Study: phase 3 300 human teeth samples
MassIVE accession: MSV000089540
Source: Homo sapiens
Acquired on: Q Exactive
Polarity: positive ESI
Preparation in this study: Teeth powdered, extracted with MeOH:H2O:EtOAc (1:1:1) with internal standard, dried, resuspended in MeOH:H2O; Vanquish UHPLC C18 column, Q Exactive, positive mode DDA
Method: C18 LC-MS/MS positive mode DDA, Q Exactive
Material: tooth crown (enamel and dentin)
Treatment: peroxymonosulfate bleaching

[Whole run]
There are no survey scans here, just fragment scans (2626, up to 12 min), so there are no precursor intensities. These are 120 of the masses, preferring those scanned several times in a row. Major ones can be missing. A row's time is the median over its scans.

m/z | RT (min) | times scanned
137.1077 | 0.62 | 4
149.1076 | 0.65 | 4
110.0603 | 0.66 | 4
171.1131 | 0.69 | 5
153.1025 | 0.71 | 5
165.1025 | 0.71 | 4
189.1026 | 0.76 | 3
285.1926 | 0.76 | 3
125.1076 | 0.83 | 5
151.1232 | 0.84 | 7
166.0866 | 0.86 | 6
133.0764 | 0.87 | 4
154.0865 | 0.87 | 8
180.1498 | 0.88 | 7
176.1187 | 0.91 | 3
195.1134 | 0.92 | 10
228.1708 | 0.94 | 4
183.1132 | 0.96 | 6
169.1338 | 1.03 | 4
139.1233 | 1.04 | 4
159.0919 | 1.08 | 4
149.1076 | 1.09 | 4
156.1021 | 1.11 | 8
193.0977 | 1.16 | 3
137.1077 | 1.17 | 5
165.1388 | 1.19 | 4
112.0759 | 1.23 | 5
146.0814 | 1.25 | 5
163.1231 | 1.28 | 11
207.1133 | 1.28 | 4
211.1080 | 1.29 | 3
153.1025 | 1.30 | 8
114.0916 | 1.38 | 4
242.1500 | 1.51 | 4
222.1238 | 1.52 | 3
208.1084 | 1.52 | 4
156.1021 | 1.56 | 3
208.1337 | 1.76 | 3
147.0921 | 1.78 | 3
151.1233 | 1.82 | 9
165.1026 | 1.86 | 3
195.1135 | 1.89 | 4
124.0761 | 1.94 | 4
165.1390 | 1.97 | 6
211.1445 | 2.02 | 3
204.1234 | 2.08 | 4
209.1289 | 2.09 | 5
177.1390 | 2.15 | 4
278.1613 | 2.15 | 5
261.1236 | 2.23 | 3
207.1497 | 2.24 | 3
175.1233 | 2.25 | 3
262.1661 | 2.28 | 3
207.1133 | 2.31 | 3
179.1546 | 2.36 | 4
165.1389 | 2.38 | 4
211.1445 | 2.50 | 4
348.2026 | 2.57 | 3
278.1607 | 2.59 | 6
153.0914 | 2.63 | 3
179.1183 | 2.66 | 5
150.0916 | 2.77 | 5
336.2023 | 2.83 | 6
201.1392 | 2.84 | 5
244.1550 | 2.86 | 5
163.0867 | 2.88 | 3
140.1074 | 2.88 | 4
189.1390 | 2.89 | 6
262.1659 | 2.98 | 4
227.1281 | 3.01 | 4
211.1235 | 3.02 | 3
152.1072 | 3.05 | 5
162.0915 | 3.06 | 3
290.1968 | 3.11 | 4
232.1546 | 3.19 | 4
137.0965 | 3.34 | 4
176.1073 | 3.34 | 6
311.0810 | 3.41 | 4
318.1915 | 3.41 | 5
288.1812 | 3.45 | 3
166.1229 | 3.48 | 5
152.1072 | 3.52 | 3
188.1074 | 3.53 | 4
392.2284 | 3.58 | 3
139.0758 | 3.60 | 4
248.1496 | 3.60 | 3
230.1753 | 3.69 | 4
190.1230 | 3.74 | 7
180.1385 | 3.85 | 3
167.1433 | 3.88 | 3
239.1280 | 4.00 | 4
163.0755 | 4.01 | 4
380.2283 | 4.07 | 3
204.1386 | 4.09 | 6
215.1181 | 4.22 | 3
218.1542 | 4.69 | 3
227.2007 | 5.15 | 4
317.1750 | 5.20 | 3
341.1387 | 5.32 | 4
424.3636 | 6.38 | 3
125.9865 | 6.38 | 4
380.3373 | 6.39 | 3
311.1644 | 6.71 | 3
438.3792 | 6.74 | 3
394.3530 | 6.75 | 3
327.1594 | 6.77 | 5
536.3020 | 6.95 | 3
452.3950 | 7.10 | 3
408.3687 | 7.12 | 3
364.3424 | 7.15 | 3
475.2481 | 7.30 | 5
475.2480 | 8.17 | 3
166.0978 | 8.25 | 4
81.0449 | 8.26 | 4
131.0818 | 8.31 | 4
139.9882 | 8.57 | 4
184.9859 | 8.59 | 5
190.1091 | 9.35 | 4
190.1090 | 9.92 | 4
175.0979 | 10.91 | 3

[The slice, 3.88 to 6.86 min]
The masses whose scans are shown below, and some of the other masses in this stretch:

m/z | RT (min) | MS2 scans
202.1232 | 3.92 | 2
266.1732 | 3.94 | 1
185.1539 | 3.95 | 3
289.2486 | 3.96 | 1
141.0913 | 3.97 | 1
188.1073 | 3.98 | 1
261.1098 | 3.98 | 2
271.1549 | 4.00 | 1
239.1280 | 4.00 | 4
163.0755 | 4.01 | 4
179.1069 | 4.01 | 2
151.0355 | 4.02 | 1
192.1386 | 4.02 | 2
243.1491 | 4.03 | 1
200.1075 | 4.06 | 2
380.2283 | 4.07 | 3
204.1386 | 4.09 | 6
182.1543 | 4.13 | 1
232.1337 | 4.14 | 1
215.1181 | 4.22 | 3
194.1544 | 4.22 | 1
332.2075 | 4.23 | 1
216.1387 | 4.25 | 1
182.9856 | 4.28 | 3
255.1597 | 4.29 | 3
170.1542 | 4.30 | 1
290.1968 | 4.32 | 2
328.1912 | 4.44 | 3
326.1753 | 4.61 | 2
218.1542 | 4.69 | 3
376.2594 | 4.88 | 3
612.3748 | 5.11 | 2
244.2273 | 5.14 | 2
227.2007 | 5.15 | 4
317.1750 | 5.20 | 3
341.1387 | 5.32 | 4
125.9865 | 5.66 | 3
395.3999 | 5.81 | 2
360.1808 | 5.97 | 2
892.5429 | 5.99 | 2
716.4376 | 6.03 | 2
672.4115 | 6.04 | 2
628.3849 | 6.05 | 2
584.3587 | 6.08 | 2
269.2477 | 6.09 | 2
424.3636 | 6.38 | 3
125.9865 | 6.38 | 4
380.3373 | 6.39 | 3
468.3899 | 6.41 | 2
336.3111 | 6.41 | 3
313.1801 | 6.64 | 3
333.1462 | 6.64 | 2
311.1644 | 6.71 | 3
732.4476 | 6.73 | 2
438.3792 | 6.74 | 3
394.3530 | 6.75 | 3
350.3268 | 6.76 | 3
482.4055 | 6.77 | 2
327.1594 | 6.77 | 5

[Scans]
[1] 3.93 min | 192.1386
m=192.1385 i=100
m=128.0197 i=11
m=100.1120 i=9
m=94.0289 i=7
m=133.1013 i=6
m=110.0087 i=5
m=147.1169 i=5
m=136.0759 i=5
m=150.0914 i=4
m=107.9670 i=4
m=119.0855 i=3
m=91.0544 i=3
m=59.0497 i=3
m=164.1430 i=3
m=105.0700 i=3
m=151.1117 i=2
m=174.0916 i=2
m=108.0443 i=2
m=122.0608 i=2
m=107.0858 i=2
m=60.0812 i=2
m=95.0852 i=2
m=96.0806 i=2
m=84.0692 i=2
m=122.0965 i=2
Tentative composition C12H18NO+.
Chance of each structure for C12H17NO [M+H]+: CC12CCC(C(CC#N)C1=O)C2(C)C (in silico): 0.11; none of these: 0.89
Assigned peaks: 59.0497: C3H7O+; 60.0812: C3H10N+; 91.0544: C7H7+; 94.0289: C5H4NO+; 95.0852: C7H11+; 96.0806: C6H10N+; 100.1120: C6H14N+; 105.0700: C8H9+; 107.0858: C8H11+; 108.0443: C6H6NO+; 119.0855: C9H11+; 122.0608: C7H8NO+; 122.0965: C8H12N+; 133.1013: C10H13+; 136.0759: C8H10NO+; 147.1169: C11H15+; 150.0914: C9H12NO+; 151.1117: C10H15O+; 164.1430: C11H18N+; 192.1385: precursor

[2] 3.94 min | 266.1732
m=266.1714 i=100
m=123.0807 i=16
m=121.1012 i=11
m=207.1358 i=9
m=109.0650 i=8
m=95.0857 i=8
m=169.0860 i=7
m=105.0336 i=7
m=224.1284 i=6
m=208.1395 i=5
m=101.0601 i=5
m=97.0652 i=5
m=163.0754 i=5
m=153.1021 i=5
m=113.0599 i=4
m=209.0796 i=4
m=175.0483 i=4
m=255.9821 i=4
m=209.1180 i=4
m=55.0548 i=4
Low-mass fragments fit 121.1012 C9H13+, 113.0599 C6H9O2+, 101.0601 C5H9O2+, 97.0652 C6H9O+, 95.0857 C7H11+, 55.0548 C4H7+. No confident formula. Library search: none.

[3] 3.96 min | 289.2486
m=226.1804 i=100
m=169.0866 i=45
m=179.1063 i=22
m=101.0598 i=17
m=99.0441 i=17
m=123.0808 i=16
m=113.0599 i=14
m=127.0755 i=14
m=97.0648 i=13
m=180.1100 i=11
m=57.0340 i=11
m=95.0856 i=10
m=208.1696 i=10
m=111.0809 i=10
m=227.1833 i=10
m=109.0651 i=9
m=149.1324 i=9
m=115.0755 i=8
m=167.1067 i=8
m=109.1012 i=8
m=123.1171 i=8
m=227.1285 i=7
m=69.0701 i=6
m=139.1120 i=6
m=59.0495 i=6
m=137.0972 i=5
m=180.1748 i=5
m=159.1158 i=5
Low-mass fragments fit 139.1120 C9H15O+, 123.1171 C9H15+, 115.0755 C6H11O2+, 109.1012 C8H13+, 101.0598 C5H9O2+, 97.0648 C6H9O+, 95.0856 C7H11+, 69.0701 C5H9+, 59.0495 C3H7O+, 57.0340 C3H5O+. No confident formula. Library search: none.

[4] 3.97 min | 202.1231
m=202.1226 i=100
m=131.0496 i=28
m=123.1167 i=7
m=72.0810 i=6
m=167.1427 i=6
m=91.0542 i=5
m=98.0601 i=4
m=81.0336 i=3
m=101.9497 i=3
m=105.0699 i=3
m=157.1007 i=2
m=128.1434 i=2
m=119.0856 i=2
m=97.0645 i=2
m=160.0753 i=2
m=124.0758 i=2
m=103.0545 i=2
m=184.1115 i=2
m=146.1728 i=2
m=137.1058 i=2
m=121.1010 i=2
Tentatively 1-Cinnamoylpyrrolidine, O=C(C=Cc1ccccc1)N1CCCC1 or a related isomer (C13H15NO, [M+H]+).
Chance of each structure for C13H15NO [M+H]+: 1-Cinnamoylpyrrolidine, O=C(C=Cc1ccccc1)N1CCCC1: 0.24; none of these: 0.76
Assigned peaks: 72.0810: C4H10N+; 81.0336: C5H5O+; 91.0542: C7H7+; 97.0645: C6H9O+; 98.0601: C5H8NO+; 103.0545: C8H7+; 105.0699: C8H9+; 119.0856: C9H11+; 121.1010: C9H13+; 124.0758: C7H10NO+; 131.0496: C9H7O+; 157.1007: C12H13+; 160.0753: C10H10NO+; 202.1226: precursor

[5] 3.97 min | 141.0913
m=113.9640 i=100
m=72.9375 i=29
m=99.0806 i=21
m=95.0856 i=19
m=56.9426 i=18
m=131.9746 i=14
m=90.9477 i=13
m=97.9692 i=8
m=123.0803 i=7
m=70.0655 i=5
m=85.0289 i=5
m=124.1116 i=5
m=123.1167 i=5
Likely formula C8H12O2 ([M+H]+, ion C8H13O2+). Much of the strong signal is not assigned to this ion.

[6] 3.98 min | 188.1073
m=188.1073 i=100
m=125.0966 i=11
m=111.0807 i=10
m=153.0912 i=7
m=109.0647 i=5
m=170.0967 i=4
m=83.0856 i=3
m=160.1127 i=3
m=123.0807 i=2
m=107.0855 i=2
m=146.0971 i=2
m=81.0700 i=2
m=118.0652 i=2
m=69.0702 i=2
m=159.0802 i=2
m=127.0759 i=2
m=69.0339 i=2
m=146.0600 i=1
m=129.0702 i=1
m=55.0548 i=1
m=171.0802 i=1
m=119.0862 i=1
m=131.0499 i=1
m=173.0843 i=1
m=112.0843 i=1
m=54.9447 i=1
The ion is C12H14NO+.
Assigned peaks: 55.0548: C4H7+; 69.0339: C4H5O+; 69.0702: C5H9+; 81.0700: C6H9+; 83.0856: C6H11+; 107.0855: C8H11+; 109.0647: C7H9O+; 111.0807: C7H11O+; 118.0652: C8H8N+; 119.0862: C9H11+; 123.0807: C8H11O+; 129.0702: C10H9+; 131.0499: C9H7O+; 146.0600: C9H8NO+; 146.0971: C10H12N+; 159.0802: C11H11O+; 160.1127: C11H14N+; 170.0967: C12H12N+; 171.0802: C12H11O+; 173.0843: C11H11NO+•; 188.1073: precursor

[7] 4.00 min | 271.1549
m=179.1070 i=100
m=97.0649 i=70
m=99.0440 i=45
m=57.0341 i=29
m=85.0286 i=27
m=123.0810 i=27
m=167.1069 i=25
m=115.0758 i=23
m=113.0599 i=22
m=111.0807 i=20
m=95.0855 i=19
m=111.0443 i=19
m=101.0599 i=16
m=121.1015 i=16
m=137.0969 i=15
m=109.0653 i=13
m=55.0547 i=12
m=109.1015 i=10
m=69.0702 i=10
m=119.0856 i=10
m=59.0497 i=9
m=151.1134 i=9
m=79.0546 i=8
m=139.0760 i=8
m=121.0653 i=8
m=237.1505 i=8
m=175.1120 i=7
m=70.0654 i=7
Likely formula C14H22O5 ([M+H]+, ion C14H23O5+).
Assigned peaks: 55.0547: C4H7+; 57.0341: C3H5O+; 59.0497: C3H7O+; 69.0702: C5H9+; 79.0546: C6H7+; 85.0286: C4H5O2+; 95.0855: C7H11+; 97.0649: C6H9O+; 99.0440: C5H7O2+; 101.0599: C5H9O2+; 109.0653: C7H9O+; 109.1015: C8H13+; 111.0443: C6H7O2+; 111.0807: C7H11O+; 113.0599: C6H9O2+; 115.0758: C6H11O2+; 119.0856: C9H11+; 121.0653: C8H9O+; 121.1015: C9H13+; 123.0810: C8H11O+; 137.0969: C9H13O+; 139.0760: C8H11O2+; 167.1069: C10H15O2+; 175.1120: C12H15O+; 179.1070: C11H15O2+

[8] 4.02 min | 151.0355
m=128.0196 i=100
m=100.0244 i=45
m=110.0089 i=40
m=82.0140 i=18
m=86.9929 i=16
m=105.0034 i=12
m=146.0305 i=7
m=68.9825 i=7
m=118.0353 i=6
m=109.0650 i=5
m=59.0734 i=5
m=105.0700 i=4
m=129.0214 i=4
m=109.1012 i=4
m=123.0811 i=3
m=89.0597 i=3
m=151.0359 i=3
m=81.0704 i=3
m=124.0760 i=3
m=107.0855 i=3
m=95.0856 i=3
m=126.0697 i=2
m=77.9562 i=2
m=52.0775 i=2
Reads as magnesium adduct ion (MgC5H7N2O2+).

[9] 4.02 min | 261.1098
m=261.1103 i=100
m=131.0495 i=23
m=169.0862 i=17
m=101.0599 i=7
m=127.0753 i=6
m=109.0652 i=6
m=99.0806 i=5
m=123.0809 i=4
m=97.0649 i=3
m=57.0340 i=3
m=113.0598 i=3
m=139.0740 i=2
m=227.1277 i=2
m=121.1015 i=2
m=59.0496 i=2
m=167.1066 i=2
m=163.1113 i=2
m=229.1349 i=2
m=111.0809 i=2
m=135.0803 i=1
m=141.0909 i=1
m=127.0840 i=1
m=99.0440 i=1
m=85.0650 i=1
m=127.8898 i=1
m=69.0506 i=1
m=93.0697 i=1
Likely formula C13H18O4 ([M+Na]+, ion C13H18NaO4+). This scan alone may not settle the call.
Assigned peaks: 57.0340: C3H5O+; 59.0496: C3H7O+; 85.0650: C5H9O+; 93.0697: C7H9+; 97.0649: C6H9O+; 99.0440: C5H7O2+; 99.0806: C6H11O+; 101.0599: C5H9O2+; 109.0652: C7H9O+; 111.0809: C7H11O+; 113.0598: C6H9O2+; 121.1015: C9H13+; 123.0809: C8H11O+; 127.0753: C7H11O2+; 131.0495: C9H7O+; 135.0803: C9H11O+; 139.0740: C6H12NaO2+; 141.0909: C8H13O2+; 163.1113: C11H15O+; 167.1066: C10H15O2+; 169.0862: C9H13O3+; 261.1103: precursor

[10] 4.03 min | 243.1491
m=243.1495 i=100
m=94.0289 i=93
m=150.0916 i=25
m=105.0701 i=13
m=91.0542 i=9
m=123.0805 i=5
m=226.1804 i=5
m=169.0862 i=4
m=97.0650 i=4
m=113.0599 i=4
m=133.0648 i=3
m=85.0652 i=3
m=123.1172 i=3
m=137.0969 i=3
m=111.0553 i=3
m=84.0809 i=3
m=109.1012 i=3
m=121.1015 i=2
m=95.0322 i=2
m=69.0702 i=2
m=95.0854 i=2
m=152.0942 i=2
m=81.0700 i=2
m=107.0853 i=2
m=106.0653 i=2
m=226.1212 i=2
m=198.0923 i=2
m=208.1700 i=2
Likely formula C15H18N2O ([M+H]+, ion C15H19N2O+).
Assigned peaks: 91.0542: C7H7+; 94.0289: C5H4NO+; 97.0650: C6H9O+; 105.0701: C8H9+; 123.0805: C8H11O+; 150.0916: C9H12NO+; 243.1495: precursor

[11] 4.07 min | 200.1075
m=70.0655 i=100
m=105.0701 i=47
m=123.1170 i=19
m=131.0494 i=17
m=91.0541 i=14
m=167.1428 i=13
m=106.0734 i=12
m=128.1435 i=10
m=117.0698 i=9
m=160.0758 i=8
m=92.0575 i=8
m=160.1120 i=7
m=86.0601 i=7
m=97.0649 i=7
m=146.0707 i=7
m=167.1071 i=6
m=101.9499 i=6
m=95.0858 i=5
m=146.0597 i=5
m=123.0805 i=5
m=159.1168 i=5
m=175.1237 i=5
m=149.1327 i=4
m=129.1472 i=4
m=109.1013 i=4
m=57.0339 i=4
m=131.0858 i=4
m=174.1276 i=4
Likely formula C13H13NO ([M+H]+, ion C13H14NO+). This scan alone may not settle the call.
Assigned peaks: 70.0655: C4H8N+; 86.0601: C4H8NO+; 91.0541: C7H7+; 95.0858: C7H11+; 97.0649: C6H9O+; 105.0701: C8H9+; 117.0698: C9H9+; 123.0805: C8H11O+; 131.0494: C9H7O+; 146.0597: C9H8NO+; 160.0758: C10H10NO+

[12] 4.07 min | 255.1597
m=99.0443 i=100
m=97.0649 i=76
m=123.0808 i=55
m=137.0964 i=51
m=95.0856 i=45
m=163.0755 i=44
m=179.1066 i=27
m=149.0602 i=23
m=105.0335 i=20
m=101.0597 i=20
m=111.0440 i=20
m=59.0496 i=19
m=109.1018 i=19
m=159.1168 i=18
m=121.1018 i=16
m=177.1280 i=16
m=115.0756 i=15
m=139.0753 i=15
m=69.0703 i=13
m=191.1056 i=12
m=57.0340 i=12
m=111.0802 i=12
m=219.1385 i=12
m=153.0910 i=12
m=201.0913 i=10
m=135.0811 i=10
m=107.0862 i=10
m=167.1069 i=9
Losses from the precursor: 2 H2O to 219.1385, C6H10O4 to 109.1018. Tentative formulas, best first: C14H23O4+ 0.66. Assuming C14H23O4+: fragment formulas: 219.1385 C14H19O2+, 179.1066 C11H15O2+, 177.1280 C12H17O+, 167.1069 C10H15O2+, 159.1168 C12H15+, 153.0910 C9H13O2+, 139.0753 C8H11O2+, 137.0964 C9H13O+, 135.0811 C9H11O+, 123.0808 C8H11O+, 121.1018 C9H13+, 115.0756 C6H11O2+, 111.0802 C7H11O+, 111.0440 C6H7O2+, 109.1018 C8H13+, 107.0862 C8H11+, 105.0335 C7H5O+, 101.0597 C5H9O2+, 99.0443 C5H7O2+, 97.0649 C6H9O+, 95.0856 C7H11+, 69.0703 C5H9+, 59.0496 C3H7O+, 57.0340 C3H5O+. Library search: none.

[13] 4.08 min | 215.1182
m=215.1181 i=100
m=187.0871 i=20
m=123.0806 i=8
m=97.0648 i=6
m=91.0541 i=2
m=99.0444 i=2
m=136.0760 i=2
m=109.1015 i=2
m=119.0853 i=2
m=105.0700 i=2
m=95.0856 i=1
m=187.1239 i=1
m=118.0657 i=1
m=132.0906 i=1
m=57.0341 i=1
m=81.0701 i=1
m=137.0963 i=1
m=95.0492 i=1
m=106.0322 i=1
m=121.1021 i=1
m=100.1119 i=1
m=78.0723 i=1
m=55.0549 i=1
Likely formula C13H14N2O ([M+H]+, ion C13H15N2O+).
Assigned peaks: 55.0549: C4H7+; 57.0341: C3H5O+; 81.0701: C6H9+; 91.0541: C7H7+; 95.0492: C6H7O+; 95.0856: C7H11+; 97.0648: C6H9O+; 105.0700: C8H9+; 118.0657: C8H8N+; 119.0853: C9H11+; 121.1021: C9H13+; 123.0806: C8H11O+; 136.0760: C8H10NO+; 137.0963: C9H13O+; 187.0871: C11H11N2O+; 187.1239: C12H15N2+; 215.1181: precursor

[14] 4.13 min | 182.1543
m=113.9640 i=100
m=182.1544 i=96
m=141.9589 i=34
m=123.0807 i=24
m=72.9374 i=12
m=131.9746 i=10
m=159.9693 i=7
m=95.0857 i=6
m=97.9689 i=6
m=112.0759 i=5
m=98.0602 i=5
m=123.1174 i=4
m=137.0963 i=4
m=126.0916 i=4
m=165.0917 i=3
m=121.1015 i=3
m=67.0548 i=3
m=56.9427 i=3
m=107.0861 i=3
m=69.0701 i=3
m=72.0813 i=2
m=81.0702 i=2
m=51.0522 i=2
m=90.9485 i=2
Tentative composition C11H20NO+. Much of the strong signal is not assigned to this ion.

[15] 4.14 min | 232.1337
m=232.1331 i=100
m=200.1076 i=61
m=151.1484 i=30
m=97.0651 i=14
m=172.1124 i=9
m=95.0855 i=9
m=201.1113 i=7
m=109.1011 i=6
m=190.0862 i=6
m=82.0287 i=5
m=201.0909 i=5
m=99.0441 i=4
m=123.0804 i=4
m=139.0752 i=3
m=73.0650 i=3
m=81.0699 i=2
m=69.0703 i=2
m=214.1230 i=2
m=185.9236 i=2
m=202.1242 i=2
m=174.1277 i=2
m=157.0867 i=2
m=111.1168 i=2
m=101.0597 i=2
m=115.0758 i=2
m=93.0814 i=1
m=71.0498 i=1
Likely formula C14H17NO2 ([M+H]+, ion C14H18NO2+).
Assigned peaks: 73.0650: C4H9O+; 82.0287: C4H4NO+; 95.0855: C7H11+; 97.0651: C6H9O+; 99.0441: C5H7O2+; 109.1011: C8H13+; 123.0804: C8H11O+; 139.0752: C8H11O2+; 172.1124: C12H14N+; 190.0862: C11H12NO2+; 200.1076: C13H14NO+; 201.0909: C13H13O2+; 232.1331: precursor

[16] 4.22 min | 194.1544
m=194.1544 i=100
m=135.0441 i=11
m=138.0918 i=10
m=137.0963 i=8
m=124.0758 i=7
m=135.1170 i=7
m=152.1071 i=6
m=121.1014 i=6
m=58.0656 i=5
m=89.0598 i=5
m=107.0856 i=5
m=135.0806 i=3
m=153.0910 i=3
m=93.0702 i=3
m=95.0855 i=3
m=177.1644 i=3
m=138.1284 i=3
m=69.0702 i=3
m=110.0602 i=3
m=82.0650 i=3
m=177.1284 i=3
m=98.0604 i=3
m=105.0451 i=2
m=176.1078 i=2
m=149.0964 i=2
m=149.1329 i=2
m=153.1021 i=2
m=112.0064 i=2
Likely formula C12H19NO ([M+H]+, ion C12H20NO+).
Chance of each structure for C12H19NO [M+H]+: 1,10,10-trimethyl-3-azatricyclo[5.2.1.02,6]decan-4-one, CC1(C)C2CCC1(C)C1NC(=O)CC21: 0.14; none of these: 0.86
Assigned peaks: 58.0656: C3H8N+; 69.0702: C5H9+; 82.0650: C5H8N+; 93.0702: C7H9+; 95.0855: C7H11+; 98.0604: C5H8NO+; 107.0856: C8H11+; 110.0602: C6H8NO+; 121.1014: C9H13+; 124.0758: C7H10NO+; 135.0806: C9H11O+; 135.1170: C10H15+; 137.0963: C9H13O+; 138.0918: C8H12NO+; 138.1284: C9H16N+; 149.0964: C10H13O+; 149.1329: C11H17+; 152.1071: C9H14NO+; 177.1284: C12H17O+; 194.1544: precursor

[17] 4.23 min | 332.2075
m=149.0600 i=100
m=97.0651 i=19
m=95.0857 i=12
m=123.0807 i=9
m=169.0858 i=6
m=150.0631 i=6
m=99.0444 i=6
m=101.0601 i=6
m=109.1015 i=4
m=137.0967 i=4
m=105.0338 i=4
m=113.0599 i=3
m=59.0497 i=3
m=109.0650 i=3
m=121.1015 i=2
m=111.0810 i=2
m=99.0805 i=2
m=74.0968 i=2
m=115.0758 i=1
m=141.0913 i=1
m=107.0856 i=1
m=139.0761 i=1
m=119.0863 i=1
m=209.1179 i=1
Likely formula C16H26O6 ([M+NH4]+, ion C16H30NO6+). This scan alone may not settle the call.
Assigned peaks: 95.0857: C7H11+; 97.0651: C6H9O+; 99.0444: C5H7O2+; 101.0601: C5H9O2+; 109.1015: C8H13+; 123.0807: C8H11O+; 149.0600: C9H9O2+; 169.0858: C9H13O3+

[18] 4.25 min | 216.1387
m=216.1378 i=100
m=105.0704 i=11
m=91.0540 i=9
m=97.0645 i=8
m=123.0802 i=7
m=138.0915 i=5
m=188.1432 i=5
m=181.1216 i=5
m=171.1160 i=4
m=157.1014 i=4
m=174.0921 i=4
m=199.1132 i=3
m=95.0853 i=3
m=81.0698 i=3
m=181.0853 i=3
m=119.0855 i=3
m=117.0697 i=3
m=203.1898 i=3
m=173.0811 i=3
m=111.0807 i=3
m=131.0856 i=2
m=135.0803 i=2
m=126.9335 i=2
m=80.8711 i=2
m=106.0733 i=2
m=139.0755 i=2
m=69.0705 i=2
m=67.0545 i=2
Likely formula C14H17NO ([M+H]+, ion C14H18NO+).
Assigned peaks: 67.0545: C5H7+; 69.0705: C5H9+; 81.0698: C6H9+; 91.0540: C7H7+; 95.0853: C7H11+; 97.0645: C6H9O+; 105.0704: C8H9+; 111.0807: C7H11O+; 117.0697: C9H9+; 119.0855: C9H11+; 123.0802: C8H11O+; 131.0856: C10H11+; 135.0803: C9H11O+; 138.0915: C8H12NO+; 157.1014: C12H13+; 174.0921: C11H12NO+; 188.1432: C13H18N+; 199.1132: C14H15O+; 216.1378: precursor

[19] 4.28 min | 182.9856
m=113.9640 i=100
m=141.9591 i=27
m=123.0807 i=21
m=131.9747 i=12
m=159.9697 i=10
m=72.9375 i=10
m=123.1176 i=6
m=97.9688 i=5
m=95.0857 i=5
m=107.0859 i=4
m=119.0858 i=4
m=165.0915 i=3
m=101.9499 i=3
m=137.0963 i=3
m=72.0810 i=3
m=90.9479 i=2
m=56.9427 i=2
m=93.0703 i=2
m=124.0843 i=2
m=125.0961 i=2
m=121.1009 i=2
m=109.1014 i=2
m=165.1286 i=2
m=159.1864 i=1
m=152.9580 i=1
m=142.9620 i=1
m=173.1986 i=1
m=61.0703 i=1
Reads as inorganic or metal-containing ion.

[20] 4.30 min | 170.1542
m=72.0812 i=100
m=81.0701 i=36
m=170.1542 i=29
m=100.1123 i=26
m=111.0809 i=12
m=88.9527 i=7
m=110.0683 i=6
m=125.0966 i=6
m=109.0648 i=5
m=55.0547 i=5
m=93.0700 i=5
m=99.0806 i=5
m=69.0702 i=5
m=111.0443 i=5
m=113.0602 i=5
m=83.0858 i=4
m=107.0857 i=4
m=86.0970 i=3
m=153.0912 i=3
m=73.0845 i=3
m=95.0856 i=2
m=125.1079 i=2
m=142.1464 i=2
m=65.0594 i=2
Likely formula C10H19NO ([M+H]+, ion C10H20NO+).
Assigned peaks: 55.0547: C4H7+; 69.0702: C5H9+; 72.0812: C4H10N+; 81.0701: C6H9+; 83.0858: C6H11+; 93.0700: C7H9+; 99.0806: C6H11O+; 100.1123: C6H14N+; 111.0809: C7H11O+; 125.0966: C8H13O+; 170.1542: precursor

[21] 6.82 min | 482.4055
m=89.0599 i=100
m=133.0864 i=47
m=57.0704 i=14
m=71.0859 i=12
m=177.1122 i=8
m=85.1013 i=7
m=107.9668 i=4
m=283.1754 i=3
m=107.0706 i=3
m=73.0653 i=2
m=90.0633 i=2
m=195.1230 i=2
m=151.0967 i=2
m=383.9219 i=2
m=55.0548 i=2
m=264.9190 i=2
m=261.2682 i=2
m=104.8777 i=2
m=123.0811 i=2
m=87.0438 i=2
Likely formula C25H52O7 ([M+NH4]+, ion C25H56NO7+).
Assigned peaks: 57.0704: C4H9+; 71.0859: C5H11+; 85.1013: C6H13+

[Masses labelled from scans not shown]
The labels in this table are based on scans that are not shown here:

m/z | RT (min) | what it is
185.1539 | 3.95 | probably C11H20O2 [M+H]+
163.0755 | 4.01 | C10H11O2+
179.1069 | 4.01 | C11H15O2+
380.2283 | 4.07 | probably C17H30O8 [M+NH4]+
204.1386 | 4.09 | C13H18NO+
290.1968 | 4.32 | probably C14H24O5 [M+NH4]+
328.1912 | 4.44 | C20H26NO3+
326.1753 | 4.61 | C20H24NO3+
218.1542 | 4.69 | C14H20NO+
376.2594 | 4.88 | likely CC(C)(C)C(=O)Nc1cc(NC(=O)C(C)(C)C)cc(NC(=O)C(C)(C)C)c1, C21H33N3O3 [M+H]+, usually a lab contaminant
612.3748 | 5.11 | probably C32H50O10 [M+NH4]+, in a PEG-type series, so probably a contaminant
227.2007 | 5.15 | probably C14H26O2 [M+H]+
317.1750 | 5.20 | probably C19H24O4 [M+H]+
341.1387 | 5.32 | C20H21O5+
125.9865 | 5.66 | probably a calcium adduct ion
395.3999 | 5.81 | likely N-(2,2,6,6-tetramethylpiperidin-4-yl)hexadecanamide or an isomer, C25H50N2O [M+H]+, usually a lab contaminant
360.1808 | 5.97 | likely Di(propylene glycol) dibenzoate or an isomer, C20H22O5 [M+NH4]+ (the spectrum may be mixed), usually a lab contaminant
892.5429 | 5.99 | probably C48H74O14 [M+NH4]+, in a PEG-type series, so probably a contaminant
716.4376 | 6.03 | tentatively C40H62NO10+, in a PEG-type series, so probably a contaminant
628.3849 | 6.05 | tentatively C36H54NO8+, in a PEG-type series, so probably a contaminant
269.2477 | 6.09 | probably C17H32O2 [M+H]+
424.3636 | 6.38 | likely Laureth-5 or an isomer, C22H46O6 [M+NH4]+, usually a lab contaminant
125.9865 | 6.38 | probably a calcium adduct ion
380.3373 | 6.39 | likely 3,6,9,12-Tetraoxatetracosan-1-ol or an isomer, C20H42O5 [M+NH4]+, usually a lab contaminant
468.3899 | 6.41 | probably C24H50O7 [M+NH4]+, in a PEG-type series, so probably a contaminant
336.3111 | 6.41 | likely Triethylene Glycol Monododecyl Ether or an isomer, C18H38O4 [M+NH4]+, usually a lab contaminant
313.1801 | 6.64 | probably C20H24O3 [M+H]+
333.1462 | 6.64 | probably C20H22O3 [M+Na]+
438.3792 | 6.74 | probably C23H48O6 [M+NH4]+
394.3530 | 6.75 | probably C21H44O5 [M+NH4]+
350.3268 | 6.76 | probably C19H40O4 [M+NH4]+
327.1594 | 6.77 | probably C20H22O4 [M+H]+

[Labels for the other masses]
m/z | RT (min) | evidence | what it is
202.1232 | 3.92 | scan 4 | tentatively 1-Cinnamoylpyrrolidine or an isomer, C13H15NO [M+H]+
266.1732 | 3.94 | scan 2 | unassigned
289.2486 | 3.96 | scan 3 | unassigned
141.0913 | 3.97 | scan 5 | probably C8H12O2 [M+H]+ (the spectrum may be mixed)
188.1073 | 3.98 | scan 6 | C12H14NO+
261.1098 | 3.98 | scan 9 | probably C13H18O4 [M+Na]+
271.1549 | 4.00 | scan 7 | probably C14H22O5 [M+H]+
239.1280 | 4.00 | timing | probably [M+H]+ of the molecule that gives 261.1098 (C13H18O4)
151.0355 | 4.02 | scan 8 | probably a magnesium adduct ion
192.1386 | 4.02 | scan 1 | tentatively C12H18NO+
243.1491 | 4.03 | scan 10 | probably C15H18N2O [M+H]+
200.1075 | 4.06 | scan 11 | probably C13H13NO [M+H]+
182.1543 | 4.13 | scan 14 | tentatively C11H20NO+ (the spectrum may be mixed)
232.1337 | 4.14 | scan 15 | probably C14H17NO2 [M+H]+
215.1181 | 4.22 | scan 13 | probably C13H14N2O [M+H]+
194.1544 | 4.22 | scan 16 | probably C12H19NO [M+H]+
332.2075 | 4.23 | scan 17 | probably C16H26O6 [M+NH4]+
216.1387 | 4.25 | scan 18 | probably C14H17NO [M+H]+
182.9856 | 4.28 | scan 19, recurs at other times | probably an inorganic or metal-containing ion (perhaps background, or a peak's tail)
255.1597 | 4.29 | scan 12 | unassigned
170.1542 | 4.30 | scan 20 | probably C10H19NO [M+H]+
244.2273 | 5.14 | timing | probably [M+NH4]+ of the molecule that gives 227.2007 (C14H26O2)
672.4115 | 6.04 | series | likely an ethoxylated polymer, in a series 44.026 Da apart in neutral mass
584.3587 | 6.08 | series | likely an ethoxylated polymer, in a series 44.026 Da apart in neutral mass
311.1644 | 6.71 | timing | probably [M+H]+ of the molecule that gives 333.1462 (C20H22O3)
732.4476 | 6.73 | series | likely an ethoxylated polymer, in a series 44.026 Da apart in neutral mass
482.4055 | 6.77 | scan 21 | probably C25H52O7 [M+NH4]+

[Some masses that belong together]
- At 3.98 min, 2 masses probably come from one molecule, C13H18O4: 261.1098 [M+Na]+ and 239.1280 [M+H]+.
- At 5.15 min, 2 masses probably come from one molecule, C14H26O2: 227.2007 [M+H]+ and 244.2273 [M+NH4]+.
- At 6.64 min, 2 masses probably come from one molecule, C20H22O3: 333.1462 [M+Na]+ and 311.1644 [M+H]+.